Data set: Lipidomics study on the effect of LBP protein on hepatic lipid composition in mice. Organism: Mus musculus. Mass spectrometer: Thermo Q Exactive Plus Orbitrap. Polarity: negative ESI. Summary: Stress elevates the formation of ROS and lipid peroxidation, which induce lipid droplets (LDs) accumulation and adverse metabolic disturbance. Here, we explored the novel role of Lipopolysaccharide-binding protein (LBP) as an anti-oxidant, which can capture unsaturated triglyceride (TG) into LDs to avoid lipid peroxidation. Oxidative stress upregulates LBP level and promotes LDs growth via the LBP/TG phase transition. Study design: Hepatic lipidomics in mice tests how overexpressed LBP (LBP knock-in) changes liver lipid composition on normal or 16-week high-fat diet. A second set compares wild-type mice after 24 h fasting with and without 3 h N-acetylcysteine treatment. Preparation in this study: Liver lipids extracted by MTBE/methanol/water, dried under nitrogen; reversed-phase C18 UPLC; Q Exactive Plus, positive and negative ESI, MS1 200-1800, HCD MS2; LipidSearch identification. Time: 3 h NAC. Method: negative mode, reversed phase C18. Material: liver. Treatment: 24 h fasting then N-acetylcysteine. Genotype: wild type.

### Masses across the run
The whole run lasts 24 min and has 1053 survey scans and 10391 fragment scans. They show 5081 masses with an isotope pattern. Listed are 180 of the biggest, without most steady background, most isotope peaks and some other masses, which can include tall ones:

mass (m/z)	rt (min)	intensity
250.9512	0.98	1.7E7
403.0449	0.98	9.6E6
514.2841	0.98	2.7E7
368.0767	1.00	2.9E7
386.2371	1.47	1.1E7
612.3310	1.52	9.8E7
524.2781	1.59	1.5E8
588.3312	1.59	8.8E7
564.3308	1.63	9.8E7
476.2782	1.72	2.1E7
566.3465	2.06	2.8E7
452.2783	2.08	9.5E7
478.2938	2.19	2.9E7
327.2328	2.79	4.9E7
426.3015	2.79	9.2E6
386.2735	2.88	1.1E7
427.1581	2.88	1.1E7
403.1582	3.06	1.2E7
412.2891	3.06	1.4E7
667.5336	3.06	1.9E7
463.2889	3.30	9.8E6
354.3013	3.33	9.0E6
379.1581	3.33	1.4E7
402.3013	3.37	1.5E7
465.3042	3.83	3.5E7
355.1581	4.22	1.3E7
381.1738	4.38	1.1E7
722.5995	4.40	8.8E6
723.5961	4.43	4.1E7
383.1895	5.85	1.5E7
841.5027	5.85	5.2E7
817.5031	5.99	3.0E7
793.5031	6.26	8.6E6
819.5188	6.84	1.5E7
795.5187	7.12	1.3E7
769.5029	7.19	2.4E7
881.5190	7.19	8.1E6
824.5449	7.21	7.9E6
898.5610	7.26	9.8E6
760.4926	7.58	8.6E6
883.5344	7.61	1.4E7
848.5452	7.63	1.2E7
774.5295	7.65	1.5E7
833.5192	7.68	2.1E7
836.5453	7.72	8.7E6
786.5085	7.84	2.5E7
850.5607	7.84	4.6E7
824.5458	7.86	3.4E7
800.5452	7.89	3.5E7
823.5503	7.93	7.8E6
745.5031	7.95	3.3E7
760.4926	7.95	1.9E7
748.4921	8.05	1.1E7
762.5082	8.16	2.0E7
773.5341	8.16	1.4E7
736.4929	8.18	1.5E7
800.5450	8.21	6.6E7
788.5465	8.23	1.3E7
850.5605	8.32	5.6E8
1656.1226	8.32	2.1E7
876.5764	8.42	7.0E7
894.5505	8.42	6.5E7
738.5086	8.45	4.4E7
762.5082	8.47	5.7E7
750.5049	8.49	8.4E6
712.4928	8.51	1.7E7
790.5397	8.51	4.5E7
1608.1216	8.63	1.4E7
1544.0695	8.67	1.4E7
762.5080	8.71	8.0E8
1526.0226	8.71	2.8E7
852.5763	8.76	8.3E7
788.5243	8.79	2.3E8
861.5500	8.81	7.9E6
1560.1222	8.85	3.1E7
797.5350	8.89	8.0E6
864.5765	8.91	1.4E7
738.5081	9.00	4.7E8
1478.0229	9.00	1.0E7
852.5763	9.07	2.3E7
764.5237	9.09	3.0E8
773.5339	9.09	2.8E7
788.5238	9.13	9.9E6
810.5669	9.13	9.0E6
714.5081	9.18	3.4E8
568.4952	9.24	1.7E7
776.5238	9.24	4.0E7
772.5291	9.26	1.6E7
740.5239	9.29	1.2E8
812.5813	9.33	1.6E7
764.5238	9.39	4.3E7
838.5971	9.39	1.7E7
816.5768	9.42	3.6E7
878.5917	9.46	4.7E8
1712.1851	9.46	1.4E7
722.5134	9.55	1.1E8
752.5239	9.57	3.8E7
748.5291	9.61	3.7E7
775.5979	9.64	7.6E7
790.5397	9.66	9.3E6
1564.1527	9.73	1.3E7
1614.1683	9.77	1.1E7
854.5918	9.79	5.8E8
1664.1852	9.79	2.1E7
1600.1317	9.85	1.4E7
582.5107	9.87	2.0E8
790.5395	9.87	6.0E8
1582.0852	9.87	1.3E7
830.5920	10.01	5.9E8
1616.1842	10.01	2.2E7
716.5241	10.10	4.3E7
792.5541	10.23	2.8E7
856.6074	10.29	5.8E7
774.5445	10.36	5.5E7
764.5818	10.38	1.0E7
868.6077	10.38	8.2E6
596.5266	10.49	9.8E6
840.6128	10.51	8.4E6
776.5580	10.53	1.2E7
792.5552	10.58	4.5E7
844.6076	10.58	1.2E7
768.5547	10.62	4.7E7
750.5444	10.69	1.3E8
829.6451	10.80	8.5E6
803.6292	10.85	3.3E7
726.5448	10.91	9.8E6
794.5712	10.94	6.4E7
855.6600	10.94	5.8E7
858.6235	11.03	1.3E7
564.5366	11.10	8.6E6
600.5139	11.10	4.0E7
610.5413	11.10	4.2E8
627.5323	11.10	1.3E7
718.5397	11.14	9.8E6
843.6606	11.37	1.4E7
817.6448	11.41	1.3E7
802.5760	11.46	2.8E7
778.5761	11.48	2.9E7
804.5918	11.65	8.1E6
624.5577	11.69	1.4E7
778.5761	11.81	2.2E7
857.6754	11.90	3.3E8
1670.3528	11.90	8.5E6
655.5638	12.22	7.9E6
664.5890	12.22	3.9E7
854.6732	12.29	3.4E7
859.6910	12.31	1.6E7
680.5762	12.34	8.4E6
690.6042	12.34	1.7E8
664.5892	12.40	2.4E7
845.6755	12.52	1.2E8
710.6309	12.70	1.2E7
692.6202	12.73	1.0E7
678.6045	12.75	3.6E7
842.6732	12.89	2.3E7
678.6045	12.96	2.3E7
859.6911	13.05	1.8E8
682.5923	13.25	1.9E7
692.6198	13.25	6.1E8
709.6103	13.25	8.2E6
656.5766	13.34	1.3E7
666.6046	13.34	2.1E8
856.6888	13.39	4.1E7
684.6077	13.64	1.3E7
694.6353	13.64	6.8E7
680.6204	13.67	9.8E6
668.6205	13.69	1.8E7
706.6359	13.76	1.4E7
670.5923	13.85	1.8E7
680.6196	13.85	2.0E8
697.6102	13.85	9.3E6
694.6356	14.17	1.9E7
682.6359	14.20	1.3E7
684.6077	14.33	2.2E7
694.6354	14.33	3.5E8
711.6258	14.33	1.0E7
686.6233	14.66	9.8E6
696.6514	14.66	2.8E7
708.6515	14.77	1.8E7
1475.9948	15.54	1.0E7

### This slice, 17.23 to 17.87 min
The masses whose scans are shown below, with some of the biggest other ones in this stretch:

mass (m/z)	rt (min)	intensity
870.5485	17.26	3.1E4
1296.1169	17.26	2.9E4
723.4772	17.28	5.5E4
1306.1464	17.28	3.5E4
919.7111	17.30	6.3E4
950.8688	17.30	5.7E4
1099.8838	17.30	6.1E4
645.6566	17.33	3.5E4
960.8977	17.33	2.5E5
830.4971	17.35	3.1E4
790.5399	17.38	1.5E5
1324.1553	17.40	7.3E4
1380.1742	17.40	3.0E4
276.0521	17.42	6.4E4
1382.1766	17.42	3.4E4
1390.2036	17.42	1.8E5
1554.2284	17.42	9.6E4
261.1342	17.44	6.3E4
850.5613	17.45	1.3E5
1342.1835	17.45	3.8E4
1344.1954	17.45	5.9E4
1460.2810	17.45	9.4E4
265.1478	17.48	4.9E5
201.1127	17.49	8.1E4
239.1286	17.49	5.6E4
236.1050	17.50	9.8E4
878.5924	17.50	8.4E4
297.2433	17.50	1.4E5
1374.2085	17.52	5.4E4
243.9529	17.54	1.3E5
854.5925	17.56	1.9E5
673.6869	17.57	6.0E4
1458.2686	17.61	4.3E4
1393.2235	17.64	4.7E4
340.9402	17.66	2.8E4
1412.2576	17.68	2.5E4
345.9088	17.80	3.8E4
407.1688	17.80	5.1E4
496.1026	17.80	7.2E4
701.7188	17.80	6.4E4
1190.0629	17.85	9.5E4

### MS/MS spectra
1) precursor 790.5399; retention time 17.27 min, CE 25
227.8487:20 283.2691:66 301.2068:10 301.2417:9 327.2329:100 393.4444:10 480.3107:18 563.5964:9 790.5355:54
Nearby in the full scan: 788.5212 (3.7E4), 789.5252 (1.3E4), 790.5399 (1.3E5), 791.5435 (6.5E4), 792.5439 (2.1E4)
Ion C45H77NO8P-, likely [M-H]- of C45H78NO8P; structure open. (p = 0.95).
Assigned peaks:
327.2329 C22H31O2-
480.3107 C30H42NO4-
790.5355 C45H77NO8P- precursor

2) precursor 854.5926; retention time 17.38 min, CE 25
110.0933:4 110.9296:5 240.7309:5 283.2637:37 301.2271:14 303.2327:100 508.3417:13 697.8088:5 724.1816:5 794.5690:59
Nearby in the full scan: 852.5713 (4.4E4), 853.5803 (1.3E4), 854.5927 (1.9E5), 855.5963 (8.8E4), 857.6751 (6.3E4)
Level 3: PC 18:0_20:4 | C46H84NO8P | [M+HCOO]-.
Assigned peaks:
283.2637 C18H35O2-
303.2327 C20H31O2-
508.3417 C25H51NO7P-
794.5690 C45H81NO8P- (C2H4O2 lost)

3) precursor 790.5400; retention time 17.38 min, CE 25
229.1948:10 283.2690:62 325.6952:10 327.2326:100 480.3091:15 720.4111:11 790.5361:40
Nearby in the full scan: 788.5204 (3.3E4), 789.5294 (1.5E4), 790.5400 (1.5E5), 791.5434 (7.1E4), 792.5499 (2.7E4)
Ion C45H77NO8P-, likely [M-H]- of C45H78NO8P; structure open. (p = 0.98). Class: Glycerophospholipids.
Assigned peaks:
327.2326 C22H31O2-
480.3091 C23H47NO7P-
790.5361 C45H77NO8P- precursor

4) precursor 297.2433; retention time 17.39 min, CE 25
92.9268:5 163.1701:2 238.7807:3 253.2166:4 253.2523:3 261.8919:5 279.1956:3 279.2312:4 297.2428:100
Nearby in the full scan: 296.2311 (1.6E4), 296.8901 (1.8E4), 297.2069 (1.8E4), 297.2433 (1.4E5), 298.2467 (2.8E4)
Ion formula probably C18H33O3-.

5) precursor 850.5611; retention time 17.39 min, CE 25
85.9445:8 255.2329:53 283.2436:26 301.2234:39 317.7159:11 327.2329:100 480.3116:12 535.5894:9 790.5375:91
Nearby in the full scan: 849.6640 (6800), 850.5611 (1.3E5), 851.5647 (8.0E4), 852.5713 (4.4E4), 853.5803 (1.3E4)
The fragments point to phosphatidylcholine: PC 16:0_22:6, C46H80NO8P, [M+HCOO]-.
Assigned peaks:
255.2329 C16H31O2-
283.2436 C21H31-
327.2329 C22H31O2-
480.3116 C30H42NO4-
790.5375 C45H77NO8P- (C2H4O2 lost)

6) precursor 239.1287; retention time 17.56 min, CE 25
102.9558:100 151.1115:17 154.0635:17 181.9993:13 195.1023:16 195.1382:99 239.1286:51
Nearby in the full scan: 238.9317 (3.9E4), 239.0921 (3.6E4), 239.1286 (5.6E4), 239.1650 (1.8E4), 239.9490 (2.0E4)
Ion formula probably C13H19O4-. Another ion of the same compound would help confirm this. (p = 0.52) The spectrum may be mixed.
Assigned peaks:
154.0635 C8H10O3-•
195.1023 C11H15O3- (C2H4O lost)
195.1382 C12H19O2- (CO2 lost)
239.1286 C13H19O4- precursor

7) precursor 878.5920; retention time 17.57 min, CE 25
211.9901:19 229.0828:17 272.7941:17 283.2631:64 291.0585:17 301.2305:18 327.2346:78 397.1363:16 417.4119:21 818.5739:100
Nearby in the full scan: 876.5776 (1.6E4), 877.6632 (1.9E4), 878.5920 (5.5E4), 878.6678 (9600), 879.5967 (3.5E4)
Ion formula C49H85NO10P-; adduct and structure open.

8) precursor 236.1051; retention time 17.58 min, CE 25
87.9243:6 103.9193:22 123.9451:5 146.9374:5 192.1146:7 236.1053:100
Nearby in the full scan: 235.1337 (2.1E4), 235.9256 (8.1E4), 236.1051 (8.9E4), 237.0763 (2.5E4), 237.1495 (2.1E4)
Likely inorganic or metal-containing ion. (p = 0.80) The spectrum may be mixed.

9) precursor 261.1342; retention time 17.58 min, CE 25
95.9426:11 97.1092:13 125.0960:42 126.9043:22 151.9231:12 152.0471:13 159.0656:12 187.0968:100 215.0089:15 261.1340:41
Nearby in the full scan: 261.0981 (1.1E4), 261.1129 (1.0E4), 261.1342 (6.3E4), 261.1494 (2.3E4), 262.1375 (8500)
Ion formula probably C12H21O6-.

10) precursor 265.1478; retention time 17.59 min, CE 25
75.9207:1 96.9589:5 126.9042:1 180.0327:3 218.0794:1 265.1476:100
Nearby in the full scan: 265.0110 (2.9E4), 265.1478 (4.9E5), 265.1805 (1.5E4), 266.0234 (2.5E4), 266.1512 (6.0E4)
Ion formula probably C12H25O4S-.

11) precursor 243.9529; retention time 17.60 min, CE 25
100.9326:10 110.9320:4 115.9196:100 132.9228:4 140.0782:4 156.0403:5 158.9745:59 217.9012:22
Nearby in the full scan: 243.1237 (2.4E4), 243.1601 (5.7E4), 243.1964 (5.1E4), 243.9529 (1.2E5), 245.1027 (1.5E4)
Likely inorganic or metal-containing ion. (p = 0.80)

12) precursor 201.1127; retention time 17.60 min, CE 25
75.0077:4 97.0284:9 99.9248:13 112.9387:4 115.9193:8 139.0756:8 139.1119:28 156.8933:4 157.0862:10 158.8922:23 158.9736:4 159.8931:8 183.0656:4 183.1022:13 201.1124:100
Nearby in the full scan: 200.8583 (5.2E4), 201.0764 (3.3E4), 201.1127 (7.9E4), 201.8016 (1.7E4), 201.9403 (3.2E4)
Ion formula probably C10H17O4-. This scan alone may not settle the call. The spectrum may be mixed.

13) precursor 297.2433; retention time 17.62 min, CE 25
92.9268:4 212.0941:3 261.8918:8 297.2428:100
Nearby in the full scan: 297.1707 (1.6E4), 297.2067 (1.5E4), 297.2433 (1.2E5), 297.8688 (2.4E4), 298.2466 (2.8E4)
Ion formula probably C18H33O3-.

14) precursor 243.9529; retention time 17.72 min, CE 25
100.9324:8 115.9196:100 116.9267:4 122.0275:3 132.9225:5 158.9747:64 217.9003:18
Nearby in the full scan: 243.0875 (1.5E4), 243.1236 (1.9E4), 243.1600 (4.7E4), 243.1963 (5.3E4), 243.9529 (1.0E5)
Likely inorganic or metal-containing ion. (p = 0.80)

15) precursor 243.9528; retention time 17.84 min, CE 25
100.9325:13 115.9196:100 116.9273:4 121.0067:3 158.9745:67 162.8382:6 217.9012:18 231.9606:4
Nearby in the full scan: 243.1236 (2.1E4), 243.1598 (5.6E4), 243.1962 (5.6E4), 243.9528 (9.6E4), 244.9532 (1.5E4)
Likely inorganic or metal-containing ion. (p = 0.80)

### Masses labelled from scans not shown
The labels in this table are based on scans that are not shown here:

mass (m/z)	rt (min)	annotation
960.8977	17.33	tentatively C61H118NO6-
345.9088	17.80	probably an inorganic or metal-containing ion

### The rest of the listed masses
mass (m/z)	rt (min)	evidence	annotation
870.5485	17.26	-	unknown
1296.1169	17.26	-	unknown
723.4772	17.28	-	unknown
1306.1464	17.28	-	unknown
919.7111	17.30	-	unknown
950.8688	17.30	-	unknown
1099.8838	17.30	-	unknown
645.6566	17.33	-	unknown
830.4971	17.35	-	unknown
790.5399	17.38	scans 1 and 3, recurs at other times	probably C45H78NO8P [M-H]- (perhaps background, or a peak's tail)
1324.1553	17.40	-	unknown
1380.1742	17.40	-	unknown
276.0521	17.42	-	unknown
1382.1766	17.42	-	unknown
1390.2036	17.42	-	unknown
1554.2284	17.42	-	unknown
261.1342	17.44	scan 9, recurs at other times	tentatively C12H21O6- (perhaps background, or a peak's tail)
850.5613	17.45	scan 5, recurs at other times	PC 16:0_22:6, C46H80NO8P [M+HCOO]- (perhaps background, or a peak's tail)
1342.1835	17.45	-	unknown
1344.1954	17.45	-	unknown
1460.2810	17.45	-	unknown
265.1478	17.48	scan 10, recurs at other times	tentatively C12H25O4S- (perhaps background, or a peak's tail)
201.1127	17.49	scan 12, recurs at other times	tentatively C10H17O4- (the spectrum may be mixed) (perhaps background, or a peak's tail)
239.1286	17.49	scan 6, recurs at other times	tentatively C13H19O4- (the spectrum may be mixed) (perhaps background, or a peak's tail)
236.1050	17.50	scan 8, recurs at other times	probably an inorganic or metal-containing ion (perhaps background, or a peak's tail)
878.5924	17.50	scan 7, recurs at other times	probably C49H85NO10P- (perhaps background, or a peak's tail)
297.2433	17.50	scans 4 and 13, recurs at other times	tentatively C18H33O3- (perhaps background, or a peak's tail)
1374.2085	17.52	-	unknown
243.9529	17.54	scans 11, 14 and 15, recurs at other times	probably an inorganic or metal-containing ion (perhaps background, or a peak's tail)
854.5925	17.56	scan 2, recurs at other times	PC 18:0_20:4, C46H84NO8P [M+HCOO]- (perhaps background, or a peak's tail)
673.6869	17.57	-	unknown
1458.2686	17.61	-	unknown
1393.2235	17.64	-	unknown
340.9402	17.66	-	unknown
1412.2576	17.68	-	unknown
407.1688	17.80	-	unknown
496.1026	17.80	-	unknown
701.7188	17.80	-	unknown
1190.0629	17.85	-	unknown